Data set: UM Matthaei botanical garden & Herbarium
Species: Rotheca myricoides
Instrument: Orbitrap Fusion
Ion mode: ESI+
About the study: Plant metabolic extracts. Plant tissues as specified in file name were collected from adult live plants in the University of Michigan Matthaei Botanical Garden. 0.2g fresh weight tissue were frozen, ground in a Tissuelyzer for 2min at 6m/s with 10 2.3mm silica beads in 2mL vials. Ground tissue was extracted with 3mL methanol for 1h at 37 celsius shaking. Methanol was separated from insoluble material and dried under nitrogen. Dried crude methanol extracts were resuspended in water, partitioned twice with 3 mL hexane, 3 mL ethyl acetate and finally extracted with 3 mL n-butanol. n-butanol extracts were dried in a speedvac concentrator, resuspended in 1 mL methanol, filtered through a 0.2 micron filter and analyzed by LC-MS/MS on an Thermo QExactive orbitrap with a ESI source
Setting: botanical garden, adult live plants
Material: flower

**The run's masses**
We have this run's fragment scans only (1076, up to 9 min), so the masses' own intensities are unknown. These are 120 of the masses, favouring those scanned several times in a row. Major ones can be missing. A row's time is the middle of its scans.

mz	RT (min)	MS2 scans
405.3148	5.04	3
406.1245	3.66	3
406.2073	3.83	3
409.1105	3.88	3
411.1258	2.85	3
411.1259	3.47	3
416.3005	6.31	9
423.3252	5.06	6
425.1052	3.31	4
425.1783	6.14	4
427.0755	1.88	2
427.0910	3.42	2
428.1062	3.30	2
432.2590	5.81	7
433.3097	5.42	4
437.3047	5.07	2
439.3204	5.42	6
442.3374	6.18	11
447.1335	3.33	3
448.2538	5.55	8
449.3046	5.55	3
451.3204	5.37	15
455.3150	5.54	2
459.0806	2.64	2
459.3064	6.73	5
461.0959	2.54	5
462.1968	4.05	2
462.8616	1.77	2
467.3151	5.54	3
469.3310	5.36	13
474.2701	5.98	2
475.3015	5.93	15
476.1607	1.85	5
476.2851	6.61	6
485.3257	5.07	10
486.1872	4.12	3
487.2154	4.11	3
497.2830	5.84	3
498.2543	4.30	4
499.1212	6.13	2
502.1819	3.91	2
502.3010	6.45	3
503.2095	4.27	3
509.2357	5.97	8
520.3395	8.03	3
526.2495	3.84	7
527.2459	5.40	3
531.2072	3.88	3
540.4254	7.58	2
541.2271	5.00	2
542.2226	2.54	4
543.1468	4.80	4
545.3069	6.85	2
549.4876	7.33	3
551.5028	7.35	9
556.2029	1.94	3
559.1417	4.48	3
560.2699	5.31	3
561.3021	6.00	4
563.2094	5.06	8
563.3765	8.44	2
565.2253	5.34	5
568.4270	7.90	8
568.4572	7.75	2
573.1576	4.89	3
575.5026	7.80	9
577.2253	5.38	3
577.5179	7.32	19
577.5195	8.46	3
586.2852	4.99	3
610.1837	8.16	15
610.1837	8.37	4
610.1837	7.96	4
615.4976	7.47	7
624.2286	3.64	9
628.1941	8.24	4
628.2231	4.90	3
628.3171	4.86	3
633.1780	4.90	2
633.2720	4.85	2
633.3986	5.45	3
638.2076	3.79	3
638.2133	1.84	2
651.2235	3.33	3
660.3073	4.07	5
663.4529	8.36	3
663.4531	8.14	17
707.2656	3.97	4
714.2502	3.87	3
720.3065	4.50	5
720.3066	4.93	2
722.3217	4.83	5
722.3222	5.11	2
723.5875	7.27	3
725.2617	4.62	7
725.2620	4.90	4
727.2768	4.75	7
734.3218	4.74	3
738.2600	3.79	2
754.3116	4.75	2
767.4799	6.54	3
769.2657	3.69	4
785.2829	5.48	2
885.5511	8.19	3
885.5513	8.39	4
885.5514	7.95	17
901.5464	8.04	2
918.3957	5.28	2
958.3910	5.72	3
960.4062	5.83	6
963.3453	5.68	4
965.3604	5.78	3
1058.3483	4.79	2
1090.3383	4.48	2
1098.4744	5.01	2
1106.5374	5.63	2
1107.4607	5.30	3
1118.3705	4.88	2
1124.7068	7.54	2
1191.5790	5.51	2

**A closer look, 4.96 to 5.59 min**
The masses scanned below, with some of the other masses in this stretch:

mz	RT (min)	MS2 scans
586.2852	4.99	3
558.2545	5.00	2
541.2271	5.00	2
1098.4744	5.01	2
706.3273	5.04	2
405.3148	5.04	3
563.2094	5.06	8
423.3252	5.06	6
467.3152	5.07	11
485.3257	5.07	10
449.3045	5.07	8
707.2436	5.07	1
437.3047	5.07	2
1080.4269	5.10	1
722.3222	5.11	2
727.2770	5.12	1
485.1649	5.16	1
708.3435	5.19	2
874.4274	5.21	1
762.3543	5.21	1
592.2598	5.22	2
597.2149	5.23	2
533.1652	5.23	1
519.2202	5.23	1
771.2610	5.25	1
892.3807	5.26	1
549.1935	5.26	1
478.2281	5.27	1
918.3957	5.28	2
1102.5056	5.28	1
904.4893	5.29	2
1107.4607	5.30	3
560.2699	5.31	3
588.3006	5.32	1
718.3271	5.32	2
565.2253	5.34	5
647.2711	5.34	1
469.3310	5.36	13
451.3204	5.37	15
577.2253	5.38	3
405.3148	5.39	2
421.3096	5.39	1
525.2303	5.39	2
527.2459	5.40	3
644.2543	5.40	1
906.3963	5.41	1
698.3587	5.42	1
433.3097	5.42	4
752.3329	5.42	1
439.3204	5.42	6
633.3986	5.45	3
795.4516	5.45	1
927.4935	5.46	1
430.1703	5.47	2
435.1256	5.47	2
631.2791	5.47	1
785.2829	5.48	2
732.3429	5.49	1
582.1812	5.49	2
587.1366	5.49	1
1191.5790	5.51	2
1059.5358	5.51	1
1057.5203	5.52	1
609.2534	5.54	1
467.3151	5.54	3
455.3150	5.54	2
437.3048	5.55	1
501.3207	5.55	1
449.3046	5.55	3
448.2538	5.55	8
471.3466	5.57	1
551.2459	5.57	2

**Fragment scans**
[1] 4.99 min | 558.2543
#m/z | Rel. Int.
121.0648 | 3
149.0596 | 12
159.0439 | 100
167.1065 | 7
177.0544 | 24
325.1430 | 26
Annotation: Likely formula C26H36O12 ([M+NH4]+, ion C26H40NO12+). Likely class: Prenol lipids.
Annotated peaks: 149.0596 C9H9O2+; 159.0439 C10H7O2+; 167.1065 C10H15O2+; 177.0544 C10H9O3+

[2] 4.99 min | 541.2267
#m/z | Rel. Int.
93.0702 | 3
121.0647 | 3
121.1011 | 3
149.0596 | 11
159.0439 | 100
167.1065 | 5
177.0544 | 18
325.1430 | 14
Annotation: Appears at about the same time as scan 1, and the two masses fit one molecule, C26H36O12, as [M+NH4]+ there and [M+H]+ here. That would make the ion C26H37O12+.
Annotated peaks: 149.0596 C9H9O2+; 159.0439 C10H7O2+; 167.1065 C10H15O2+; 177.0544 C10H9O3+

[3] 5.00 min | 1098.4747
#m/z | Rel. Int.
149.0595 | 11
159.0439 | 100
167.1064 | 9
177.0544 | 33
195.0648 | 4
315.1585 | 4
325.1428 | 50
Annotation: Comes out with scan 1, and the two masses fit one molecule, C26H36O12, as [M+NH4]+ there and [2M+NH4]+ here. That would make the ion C52H76NO24+.
Annotated peaks: 149.0595 C9H9O2+; 159.0439 C10H7O2+; 167.1064 C10H15O2+; 177.0544 C10H9O3+; 195.0648 C10H11O4+; 325.1428 C20H21O4+

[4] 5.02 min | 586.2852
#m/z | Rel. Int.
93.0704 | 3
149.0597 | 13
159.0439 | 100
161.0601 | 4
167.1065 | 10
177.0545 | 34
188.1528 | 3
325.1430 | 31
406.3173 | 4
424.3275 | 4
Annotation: Likely formula C28H40O12 ([M+NH4]+, ion C28H44NO12+).
Annotated peaks: 149.0597 C9H9O2+; 159.0439 C10H7O2+; 167.1065 C10H15O2+; 177.0545 C10H9O3+

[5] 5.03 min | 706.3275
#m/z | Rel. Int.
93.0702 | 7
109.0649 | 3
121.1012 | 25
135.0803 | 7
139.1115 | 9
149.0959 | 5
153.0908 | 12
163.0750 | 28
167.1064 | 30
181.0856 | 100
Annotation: Likely formula C32H48O16 ([M+NH4]+, ion C32H52NO16+).
Annotated peaks: 93.0702 C7H9+; 121.1012 C9H13+; 135.0803 C9H11O+; 139.1115 C9H15O+; 149.0959 C10H13O+; 153.0908 C9H13O2+; 163.0750 C10H11O2+; 167.1064 C10H15O2+; 181.0856 C10H13O3+

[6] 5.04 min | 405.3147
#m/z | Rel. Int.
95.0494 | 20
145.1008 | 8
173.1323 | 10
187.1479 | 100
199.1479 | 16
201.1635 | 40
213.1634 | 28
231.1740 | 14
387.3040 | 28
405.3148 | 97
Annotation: Ion formula C29H41O+; adduct and structure open.
Annotated peaks: 95.0494 C6H7O+; 145.1008 C11H13+; 173.1323 C13H17+; 187.1479 C14H19+; 199.1479 C15H19+; 201.1635 C15H21+; 213.1634 C16H21+; 231.1740 C16H23O+; 387.3040 C29H39+ (H2O lost); 405.3148 C29H41O+ precursor

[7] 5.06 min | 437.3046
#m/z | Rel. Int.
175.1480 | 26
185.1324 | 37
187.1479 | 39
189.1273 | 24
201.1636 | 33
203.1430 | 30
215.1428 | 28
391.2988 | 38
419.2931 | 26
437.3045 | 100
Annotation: Ion formula C29H41O3+; adduct and structure open.
Annotated peaks: 175.1480 C13H19+; 185.1324 C14H17+; 187.1479 C14H19+; 189.1273 C13H17O+; 201.1636 C15H21+; 203.1430 C14H19O+; 215.1428 C15H19O+; 391.2988 C28H39O+ (CH2O2 lost); 419.2931 C29H39O2+ (H2O lost); 437.3045 C29H41O3+ precursor

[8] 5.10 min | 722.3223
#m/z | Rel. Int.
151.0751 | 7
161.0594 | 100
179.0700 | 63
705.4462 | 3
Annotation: Likely formula C32H48O17 ([M+NH4]+, ion C32H52NO17+).
Annotated peaks: 151.0751 C9H11O2+; 161.0594 C10H9O2+; 179.0700 C10H11O3+

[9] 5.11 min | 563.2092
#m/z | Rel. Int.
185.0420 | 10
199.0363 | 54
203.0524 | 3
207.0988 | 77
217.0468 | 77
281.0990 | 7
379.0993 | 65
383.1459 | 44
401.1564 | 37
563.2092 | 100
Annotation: Appears at about the same time as scan 1, and the two masses fit one molecule, C26H36O12, as [M+NH4]+ there and [M+Na]+ here. The ion is then C26H36NaO12+.
Annotated peaks: 185.0420 C6H10NaO5+; 199.0363 C10H8NaO3+; 207.0988 C10H16NaO3+; 217.0468 C10H10NaO4+; 281.0990 C12H18NaO6+; 379.0993 C16H20NaO9+; 383.1459 C20H24NaO6+; 401.1564 C20H26NaO7+; 563.2092 C26H36NaO12+ precursor
Candidates for C26H36O12 [M+Na]+, with the chance of each: C=CC1C(OC2OC(CO)C(O)C(O)C2O)OC=C2C(=O)OC(OC(=O)C(C)=CCCC(C)=CCO)CC21: 0.18; CC(=CCO)CCC=C(C)C(=O)OCC1=CCC2(O)C(C=O)=COC(OC3OC(CO)C(O)C(O)C3O)C12 (in silico): 0.12; Menthiafolin, C=CC1C(OC2OC(CO)C(O)C(O)C2O)OC=C2C(=O)OC(OC(=O)C(C)=CCCC(C)(O)C=C)CC21: 0.04; none of these: 0.66

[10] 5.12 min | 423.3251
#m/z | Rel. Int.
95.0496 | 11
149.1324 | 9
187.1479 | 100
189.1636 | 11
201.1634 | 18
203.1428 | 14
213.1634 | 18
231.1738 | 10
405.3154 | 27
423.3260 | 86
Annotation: Ion formula C29H43O2+; adduct and structure open.
Annotated peaks: 95.0496 C6H7O+; 149.1324 C11H17+; 187.1479 C14H19+; 189.1636 C14H21+; 201.1634 C15H21+; 203.1428 C14H19O+; 213.1634 C16H21+; 231.1738 C16H23O+; 405.3154 C29H41O+ (H2O lost); 423.3260 C29H43O2+ precursor

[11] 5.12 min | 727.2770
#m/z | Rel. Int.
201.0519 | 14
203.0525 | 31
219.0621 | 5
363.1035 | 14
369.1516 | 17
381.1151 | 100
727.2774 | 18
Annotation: Comes out with scan 8, and together they fit one molecule, C32H48O17, as [M+NH4]+ there and [M+Na]+ here. The ion is then C32H48NaO17+.
Annotated peaks: 201.0519 C10H10NaO3+; 203.0525 C6H12NaO6+; 219.0621 C10H12NaO4+; 369.1516 C16H26NaO8+; 381.1151 C16H22NaO9+; 727.2774 C32H48NaO17+ precursor

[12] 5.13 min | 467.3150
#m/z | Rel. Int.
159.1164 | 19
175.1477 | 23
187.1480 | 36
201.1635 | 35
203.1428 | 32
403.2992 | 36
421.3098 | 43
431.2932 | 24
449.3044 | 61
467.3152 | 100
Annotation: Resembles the [M+H]+ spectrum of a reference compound (C=C(C)C1CCC2(C(=O)O)CCC3(C)C(CCC4C5(C)CCC(=O)C(C)(C)C5C(O)CC43C)C12, m/z 471.3469); the precursor differs by -H4. Ion C30H43O4+, neutral C30H42O4. The formula is firmer than the structure.
Annotated peaks: 159.1164 C12H15+; 175.1477 C13H19+; 187.1480 C14H19+; 201.1635 C15H21+; 403.2992 C29H39O+ (CH2O2 + H2O lost); 431.2932 C30H39O2+ (2 H2O lost); 449.3044 C30H41O3+ (H2O lost); 467.3152 C30H43O4+ precursor

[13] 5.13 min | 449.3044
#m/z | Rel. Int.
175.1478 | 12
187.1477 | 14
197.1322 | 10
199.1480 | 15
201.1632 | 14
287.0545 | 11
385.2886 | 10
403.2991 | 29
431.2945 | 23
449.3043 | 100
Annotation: Comes out with scan 12, and together they fit one molecule, C30H42O4, as [M+H]+ there and [M+H-H2O]+ here. The ion is then C30H41O3+.
Annotated peaks: 175.1478 C13H19+; 187.1477 C14H19+; 197.1322 C15H17+; 199.1480 C15H19+; 201.1632 C15H21+; 385.2886 C29H37+ (CH2O2 + H2O lost); 403.2991 C29H39O+ (CH2O2 lost); 431.2945 C30H39O2+ (H2O lost); 449.3043 C30H41O3+ precursor

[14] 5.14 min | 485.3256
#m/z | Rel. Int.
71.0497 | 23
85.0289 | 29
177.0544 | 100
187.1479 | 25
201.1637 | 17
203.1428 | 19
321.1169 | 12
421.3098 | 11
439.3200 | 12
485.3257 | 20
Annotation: Ion formula C30H45O5+; adduct and structure open. This scan alone may not settle the call.
Annotated peaks: 71.0497 C4H7O+; 85.0289 C4H5O2+; 177.0544 C10H9O3+; 187.1479 C14H19+; 201.1637 C15H21+; 203.1428 C14H19O+; 421.3098 C29H41O2+ (CH2O2 + H2O lost); 439.3200 C29H43O3+ (CH2O2 lost); 485.3257 C30H45O5+ precursor

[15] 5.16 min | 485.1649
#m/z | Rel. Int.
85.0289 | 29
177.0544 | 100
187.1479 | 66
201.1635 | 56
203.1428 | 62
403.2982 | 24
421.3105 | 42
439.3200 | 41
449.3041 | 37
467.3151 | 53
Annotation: Ion formula C22H29O12+; adduct and structure open.
Annotated peaks: 85.0289 C4H5O2+; 177.0544 C10H9O3+; 187.1479 C14H19+; 201.1635 C15H21+; 203.1428 C14H19O+
Candidates for C22H28O12 [M+H]+, with the chance of each: Cc1cc(=O)oc2cc(OC3OC(CO)C(O)C(O)C3OC3OC(C)C(O)C(O)C3O)ccc12: 0.06; Cc1cc(=O)oc2cc(OC3OC(CO)C(OC4OC(C)C(O)C(O)C4O)C(O)C3O)ccc12: 0.04; Cc1cc(=O)oc2cc(OC3OC(COC4OC(C)C(O)C(O)C4O)C(O)C(O)C3O)ccc12: 0.04; none of these: 0.86

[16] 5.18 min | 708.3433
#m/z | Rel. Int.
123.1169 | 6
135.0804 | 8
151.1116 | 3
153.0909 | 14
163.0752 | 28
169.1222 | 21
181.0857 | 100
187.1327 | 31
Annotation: Likely formula C32H50O16 ([M+NH4]+, ion C32H54NO16+).
Annotated peaks: 123.1169 C9H15+; 135.0804 C9H11O+; 153.0909 C9H13O2+; 163.0752 C10H11O2+; 169.1222 C10H17O2+; 181.0857 C10H13O3+; 187.1327 C10H19O3+

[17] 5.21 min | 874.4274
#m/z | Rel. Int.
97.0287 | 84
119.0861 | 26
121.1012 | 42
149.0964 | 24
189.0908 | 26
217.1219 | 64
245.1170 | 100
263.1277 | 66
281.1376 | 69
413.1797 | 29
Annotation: By mass alone: 149.0964 C10H13O+, 121.1012 C9H13+, 97.0287 C5H5O2+.

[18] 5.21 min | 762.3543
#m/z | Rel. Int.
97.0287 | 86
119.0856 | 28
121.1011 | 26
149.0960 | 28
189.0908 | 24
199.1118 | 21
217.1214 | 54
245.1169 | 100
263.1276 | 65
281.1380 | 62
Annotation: Likely formula C35H52O17 ([M+NH4]+, ion C35H56NO17+).
Annotated peaks: 97.0287 C5H5O2+; 119.0856 C9H11+; 121.1011 C9H13+; 149.0960 C10H13O+; 189.0908 C12H13O2+; 199.1118 C14H15O+; 217.1214 C14H17O2+; 245.1169 C15H17O3+; 263.1276 C15H19O4+; 281.1380 C15H21O5+

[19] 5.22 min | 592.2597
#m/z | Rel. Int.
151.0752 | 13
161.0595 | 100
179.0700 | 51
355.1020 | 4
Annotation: Likely formula C26H38O14 ([M+NH4]+, ion C26H42NO14+). This scan alone may not settle the call.
Annotated peaks: 151.0752 C9H11O2+; 161.0595 C10H9O2+; 179.0700 C10H11O3+; 355.1020 C16H19O9+

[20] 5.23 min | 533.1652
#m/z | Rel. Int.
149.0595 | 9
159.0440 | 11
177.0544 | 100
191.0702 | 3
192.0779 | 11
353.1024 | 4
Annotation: Likely formula C26H28O12 ([M+H]+, ion C26H29O12+). Likely class: Cinnamic acids and derivatives.
Annotated peaks: 149.0595 C9H9O2+; 159.0440 C10H7O2+; 177.0544 C10H9O3+; 192.0779 C11H12O3+•

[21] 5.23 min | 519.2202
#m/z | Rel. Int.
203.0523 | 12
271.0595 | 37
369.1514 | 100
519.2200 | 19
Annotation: Best ion formula, uncertain: C25H36NaO10+.
Annotated peaks: 203.0523 C6H12NaO6+; 271.0595 C15H11O5+; 369.1514 C16H26NaO8+; 519.2200 C25H36NaO10+ precursor

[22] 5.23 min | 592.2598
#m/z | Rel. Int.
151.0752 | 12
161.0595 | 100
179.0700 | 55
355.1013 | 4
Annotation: Likely formula C26H38O14 ([M+NH4]+, ion C26H42NO14+). This scan alone may not settle the call.
Annotated peaks: 151.0752 C9H11O2+; 161.0595 C10H9O2+; 179.0700 C10H11O3+

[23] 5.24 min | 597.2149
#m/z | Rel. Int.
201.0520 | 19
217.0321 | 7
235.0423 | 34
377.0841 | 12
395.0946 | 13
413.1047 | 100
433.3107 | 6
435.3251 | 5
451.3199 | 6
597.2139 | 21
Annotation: Comes out with scan 19, and the two masses fit one molecule, C26H38O14, as [M+NH4]+ there and [M+Na]+ here. The ion is then C26H38NaO14+.
Annotated peaks: 201.0520 C10H10NaO3+; 217.0321 C6H10NaO7+; 235.0423 C6H12NaO8+; 377.0841 C16H18NaO9+; 395.0946 C16H20NaO10+; 413.1047 C16H22NaO11+; 597.2139 C26H38NaO14+ precursor

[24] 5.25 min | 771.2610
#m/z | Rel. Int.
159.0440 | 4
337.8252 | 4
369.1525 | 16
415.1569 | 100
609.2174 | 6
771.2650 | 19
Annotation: Best ion formula, uncertain: C40H44NaO14+.
Annotated peaks: 159.0440 C10H7O2+; 369.1525 C16H26NaO8+; 415.1569 C17H28NaO10+; 771.2650 C40H44NaO14+ precursor

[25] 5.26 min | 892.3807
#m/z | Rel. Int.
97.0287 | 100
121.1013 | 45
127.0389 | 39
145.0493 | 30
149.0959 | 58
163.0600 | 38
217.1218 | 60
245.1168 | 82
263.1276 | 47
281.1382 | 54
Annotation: Best ion formula, uncertain: C40H62NO21+.
Annotated peaks: 97.0287 C5H5O2+; 121.1013 C9H13+; 127.0389 C6H7O3+; 145.0493 C6H9O4+; 149.0959 C10H13O+; 163.0600 C6H11O5+; 217.1218 C14H17O2+; 245.1168 C15H17O3+; 263.1276 C15H19O4+; 281.1382 C15H21O5+

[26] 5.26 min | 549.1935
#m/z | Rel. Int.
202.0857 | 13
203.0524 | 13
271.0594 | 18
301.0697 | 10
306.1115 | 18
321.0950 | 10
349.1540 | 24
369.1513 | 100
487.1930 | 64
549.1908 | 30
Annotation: Likely formula C25H34O12 ([M+Na]+, ion C25H34NaO12+).
Annotated peaks: 203.0524 C6H12NaO6+; 271.0594 C15H11O5+; 301.0697 C16H13O6+; 321.0950 C14H18NaO7+; 369.1513 C16H26NaO8+; 487.1930 C24H32NaO9+ (CH2O3 lost); 549.1908 C25H34NaO12+ precursor

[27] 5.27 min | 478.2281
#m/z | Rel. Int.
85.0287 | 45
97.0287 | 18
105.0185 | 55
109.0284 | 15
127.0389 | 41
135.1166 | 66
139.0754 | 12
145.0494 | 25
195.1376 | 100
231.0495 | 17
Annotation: Likely formula C21H32O11 ([M+NH4]+, ion C21H36NO11+).
Annotated peaks: 85.0287 C4H5O2+; 97.0287 C5H5O2+; 105.0185 C3H5O4+; 109.0284 C6H5O2+; 127.0389 C6H7O3+; 135.1166 C10H15+; 139.0754 C8H11O2+; 145.0494 C6H9O4+; 195.1376 C12H19O2+; 231.0495 C9H11O7+
Candidates for C21H32O11 [M+NH4]+, with the chance of each: CCC=CCC1C(CC(=O)O)CCC1OC1OC(COC(=O)CC(=O)O)C(O)C(O)C1O (in silico): 0.12; none of these: 0.88

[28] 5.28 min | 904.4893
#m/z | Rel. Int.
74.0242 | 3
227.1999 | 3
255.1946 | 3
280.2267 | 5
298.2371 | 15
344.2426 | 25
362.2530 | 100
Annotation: Best ion formula, uncertain: C44H74NO18+. This scan alone may not settle the call.
Annotated peaks: 280.2267 C17H30NO2+; 298.2371 C17H32NO3+; 344.2426 C18H34NO5+; 362.2530 C18H36NO6+

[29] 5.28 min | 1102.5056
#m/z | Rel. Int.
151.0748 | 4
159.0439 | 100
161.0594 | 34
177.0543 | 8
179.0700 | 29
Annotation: [M+NH4]+ of C52H76O24; best candidate, uncertain: plicamycin, COC(C(=O)C(O)C(C)O)C1Cc2cc3cc(OC4CC(OC5CC(O)C(O)C(C)O5)C(O)C(C)O4)c(C)c(O)c3c(O)c2C(=O)C1OC1CC(OC2CC(OC3CC(C)(O)C(O)C(C)O3)C(O)C(C)O2)C(O)C(C)O1.
Annotated peaks: 159.0439 C10H7O2+; 161.0594 C10H9O2+; 177.0543 C10H9O3+; 179.0700 C10H11O3+
Candidates for C52H76O24 [M+NH4]+, with the chance of each: plicamycin, COC(C(=O)C(O)C(C)O)C1Cc2cc3cc(OC4CC(OC5CC(O)C(O)C(C)O5)C(O)C(C)O4)c(C)c(O)c3c(O)c2C(=O)C1OC1CC(OC2CC(OC3CC(C)(O)C(O)C(C)O3)C(O)C(C)O2)C(O)C(C)O1: 0.57; Variamitsin, COC(C(=O)C(O)C(C)O)C1Cc2cc3cc(OC4CC(OC5CC(O)C(O)C(C)O5)C(O)C(C)O4)c(C)c(O)c3c(O)c2C(=O)C1OC1CC(OC2CC(OC3CC(O)C(OC)C(C)O3)C(O)C(C)O2)C(O)C(C)O1: 0.04; none of these: 0.39

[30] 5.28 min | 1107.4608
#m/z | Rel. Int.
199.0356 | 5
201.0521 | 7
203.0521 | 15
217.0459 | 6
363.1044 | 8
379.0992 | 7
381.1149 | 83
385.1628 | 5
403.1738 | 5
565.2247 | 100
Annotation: Appears at about the same time as scan 29, and together they fit one molecule, C52H76O24, as [M+NH4]+ there and [M+Na]+ here. So this ion is probably C52H76NaO24+.

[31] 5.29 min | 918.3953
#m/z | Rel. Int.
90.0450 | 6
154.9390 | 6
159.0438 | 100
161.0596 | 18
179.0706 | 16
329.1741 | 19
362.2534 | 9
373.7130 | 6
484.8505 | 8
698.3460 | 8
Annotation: Likely formula C42H60O21 ([M+NH4]+, ion C42H64NO21+).
Annotated peaks: 159.0438 C10H7O2+; 161.0596 C10H9O2+; 179.0706 C10H11O3+; 329.1741 C20H25O4+; 362.2534 C18H36NO6+; 698.3460 C27H56NO19+

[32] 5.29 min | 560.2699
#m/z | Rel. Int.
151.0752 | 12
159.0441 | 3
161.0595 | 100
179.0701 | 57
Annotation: Likely formula C26H38O12 ([M+NH4]+, ion C26H42NO12+).
Annotated peaks: 151.0752 C9H11O2+; 161.0595 C10H9O2+; 179.0701 C10H11O3+
Candidates for C26H38O12 [M+NH4]+, with the chance of each: CC(=CCO)CCC=C(C)C(=O)OC1(C)CCC2(O)C(C=O)=COC(OC3OC(CO)C(O)C(O)C3O)C12: 0.21; none of these: 0.79

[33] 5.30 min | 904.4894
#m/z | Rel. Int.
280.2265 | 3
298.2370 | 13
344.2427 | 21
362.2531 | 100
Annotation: Best ion formula, uncertain: C44H74NO18+. This scan alone may not settle the call.
Annotated peaks: 298.2370 C17H32NO3+; 344.2427 C18H34NO5+; 362.2531 C18H36NO6+

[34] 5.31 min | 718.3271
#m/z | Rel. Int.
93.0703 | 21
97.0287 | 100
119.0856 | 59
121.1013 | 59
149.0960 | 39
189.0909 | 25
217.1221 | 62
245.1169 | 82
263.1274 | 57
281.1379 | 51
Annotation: Likely formula C33H48O16 ([M+NH4]+, ion C33H52NO16+).
Annotated peaks: 93.0703 C7H9+; 97.0287 C5H5O2+; 119.0856 C9H11+; 121.1013 C9H13+; 149.0960 C10H13O+; 189.0909 C12H13O2+; 217.1221 C14H17O2+; 245.1169 C15H17O3+; 263.1274 C15H19O4+; 281.1379 C15H21O5+

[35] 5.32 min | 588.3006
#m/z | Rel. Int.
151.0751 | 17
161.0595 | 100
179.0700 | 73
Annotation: Likely formula C28H42O12 ([M+NH4]+, ion C28H46NO12+).
Annotated peaks: 151.0751 C9H11O2+; 161.0595 C10H9O2+; 179.0700 C10H11O3+

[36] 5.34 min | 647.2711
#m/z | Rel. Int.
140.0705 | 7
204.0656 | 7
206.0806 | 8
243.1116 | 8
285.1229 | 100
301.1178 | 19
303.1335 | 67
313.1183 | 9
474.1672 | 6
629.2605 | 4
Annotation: Best ion formula, uncertain: C33H43O13+. This scan alone may not settle the call. Much of the strong signal is not assigned to this ion.

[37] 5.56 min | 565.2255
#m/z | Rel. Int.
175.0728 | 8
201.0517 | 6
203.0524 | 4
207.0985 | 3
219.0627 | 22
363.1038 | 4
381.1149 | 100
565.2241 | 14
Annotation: This mass peaks at the same time as that of scan 32, and together they fit one molecule, C26H38O12, as [M+NH4]+ there and [M+Na]+ here. So this ion is probably C26H38NaO12+.
Annotated peaks: 175.0728 C9H12NaO2+; 201.0517 C10H10NaO3+; 219.0627 C10H12NaO4+; 381.1149 C16H22NaO9+; 565.2241 C26H38NaO12+ precursor

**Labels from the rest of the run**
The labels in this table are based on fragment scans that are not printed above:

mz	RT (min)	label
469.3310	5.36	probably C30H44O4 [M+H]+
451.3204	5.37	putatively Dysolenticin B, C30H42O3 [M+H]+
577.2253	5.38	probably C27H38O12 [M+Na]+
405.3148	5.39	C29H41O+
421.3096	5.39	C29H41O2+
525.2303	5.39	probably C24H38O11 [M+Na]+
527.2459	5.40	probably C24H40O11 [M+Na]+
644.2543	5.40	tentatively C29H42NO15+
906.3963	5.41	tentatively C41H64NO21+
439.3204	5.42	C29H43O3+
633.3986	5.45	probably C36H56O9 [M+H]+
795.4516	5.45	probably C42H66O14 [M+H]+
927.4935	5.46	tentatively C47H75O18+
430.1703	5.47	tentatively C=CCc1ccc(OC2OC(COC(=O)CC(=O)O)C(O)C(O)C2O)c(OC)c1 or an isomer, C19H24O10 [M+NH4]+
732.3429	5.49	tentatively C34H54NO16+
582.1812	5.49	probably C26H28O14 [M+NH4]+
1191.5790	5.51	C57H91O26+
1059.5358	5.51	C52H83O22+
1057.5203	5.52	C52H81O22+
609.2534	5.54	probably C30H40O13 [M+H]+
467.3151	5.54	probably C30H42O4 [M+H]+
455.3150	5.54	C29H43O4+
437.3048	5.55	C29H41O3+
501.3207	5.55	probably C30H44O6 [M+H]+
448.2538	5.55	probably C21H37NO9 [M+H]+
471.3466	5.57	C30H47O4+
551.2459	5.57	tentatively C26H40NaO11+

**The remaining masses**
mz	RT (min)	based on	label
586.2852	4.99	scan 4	probably C28H40O12 [M+NH4]+
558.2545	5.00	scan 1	probably C26H36O12 [M+NH4]+
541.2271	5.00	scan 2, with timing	probably [M+H]+ of the molecule that gives 558.2545 (C26H36O12)
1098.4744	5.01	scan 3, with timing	probably [2M+NH4]+ of the molecule that gives 558.2545 (C26H36O12)
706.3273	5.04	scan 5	probably C32H48O16 [M+NH4]+
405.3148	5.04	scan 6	C29H41O+
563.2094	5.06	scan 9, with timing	probably [M+Na]+ of the molecule that gives 558.2545 (C26H36O12)
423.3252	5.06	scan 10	C29H43O2+
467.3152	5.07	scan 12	probably C30H42O4 [M+H]+
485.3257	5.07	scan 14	probably C30H45O5+
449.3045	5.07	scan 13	probably C30H40O3 [M+H]+
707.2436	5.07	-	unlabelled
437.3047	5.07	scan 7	C29H41O3+
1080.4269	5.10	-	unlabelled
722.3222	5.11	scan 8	probably C32H48O17 [M+NH4]+
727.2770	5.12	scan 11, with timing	probably [M+Na]+ of the molecule that gives 722.3222 (C32H48O17)
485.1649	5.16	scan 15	C22H29O12+
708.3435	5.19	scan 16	probably C32H50O16 [M+NH4]+
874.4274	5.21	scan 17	unlabelled
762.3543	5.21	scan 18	probably C35H52O17 [M+NH4]+
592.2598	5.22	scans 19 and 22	probably C26H38O14 [M+NH4]+
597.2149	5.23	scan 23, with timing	probably [M+Na]+ of the molecule that gives 592.2598 (C26H38O14)
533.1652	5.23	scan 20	probably C26H28O12 [M+H]+
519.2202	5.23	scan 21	tentatively C25H36NaO10+
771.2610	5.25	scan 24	tentatively C40H44NaO14+
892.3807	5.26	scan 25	tentatively C40H62NO21+
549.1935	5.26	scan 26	probably C25H34O12 [M+Na]+
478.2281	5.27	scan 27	probably C21H32O11 [M+NH4]+
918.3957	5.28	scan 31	probably C42H60O21 [M+NH4]+
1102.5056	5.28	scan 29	tentatively plicamycin, C52H76O24 [M+NH4]+
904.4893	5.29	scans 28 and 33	tentatively C44H74NO18+
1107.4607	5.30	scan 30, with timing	probably [M+Na]+ of the molecule that gives 1102.5056 (tentatively plicamycin)
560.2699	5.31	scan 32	probably C26H38O12 [M+NH4]+
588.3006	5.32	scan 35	probably C28H42O12 [M+NH4]+
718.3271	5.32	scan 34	probably C33H48O16 [M+NH4]+
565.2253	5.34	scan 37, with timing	probably [M+Na]+ of the molecule that gives 560.2699 (C26H38O12)
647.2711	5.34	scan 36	tentatively C33H43O13+ (the spectrum may be mixed)
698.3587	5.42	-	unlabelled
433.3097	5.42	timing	probably [M+H-H2O]+ of the molecule that gives 451.3204 (putatively Dysolenticin B)
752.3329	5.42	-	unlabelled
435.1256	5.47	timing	probably [M+Na]+ of the molecule that gives 430.1703 (C19H24O10)
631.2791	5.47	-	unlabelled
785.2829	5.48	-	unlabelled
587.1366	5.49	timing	probably [M+Na]+ of the molecule that gives 582.1812 (C26H28O14)
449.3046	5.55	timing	probably [M+H-H2O]+ of the molecule that gives 467.3151 (C30H42O4)

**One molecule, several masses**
- At 5.00 min, 4 masses probably come from one molecule, C26H36O12: 558.2545 [M+NH4]+, 541.2271 [M+H]+, 563.2094 [M+Na]+ and 1098.4744 [2M+NH4]+.
- At 5.11 min, 2 masses probably come from one molecule, C32H48O17: 722.3222 [M+NH4]+ and 727.2770 [M+Na]+.
- At 5.22 min, 2 masses probably come from one molecule, C26H38O14: 592.2598 [M+NH4]+ and 597.2149 [M+Na]+.
- At 5.28 min, 2 masses probably come from one molecule, tentatively plicamycin (C52H76O24): 1102.5056 [M+NH4]+ and 1107.4607 [M+Na]+.
- At 5.31 min, 2 masses probably come from one molecule, C26H38O12: 560.2699 [M+NH4]+ and 565.2253 [M+Na]+.
- At 5.37 min, 2 masses probably come from one molecule, putatively Dysolenticin B (C30H42O3): 451.3204 [M+H]+ and 433.3097 [M+H-H2O]+.
- At 5.47 min, 2 masses probably come from one molecule, tentatively C=CCc1ccc(OC2OC(COC(=O)CC(=O)O)C(O)C(O)C2O)c(OC)c1 or an isomer (C19H24O10): 430.1703 [M+NH4]+ and 435.1256 [M+Na]+.
- At 5.49 min, 2 masses probably come from one molecule, C26H28O14: 582.1812 [M+NH4]+ and 587.1366 [M+Na]+.
- At 5.54 min, 2 masses probably come from one molecule, C30H42O4: 467.3151 [M+H]+ and 449.3046 [M+H-H2O]+.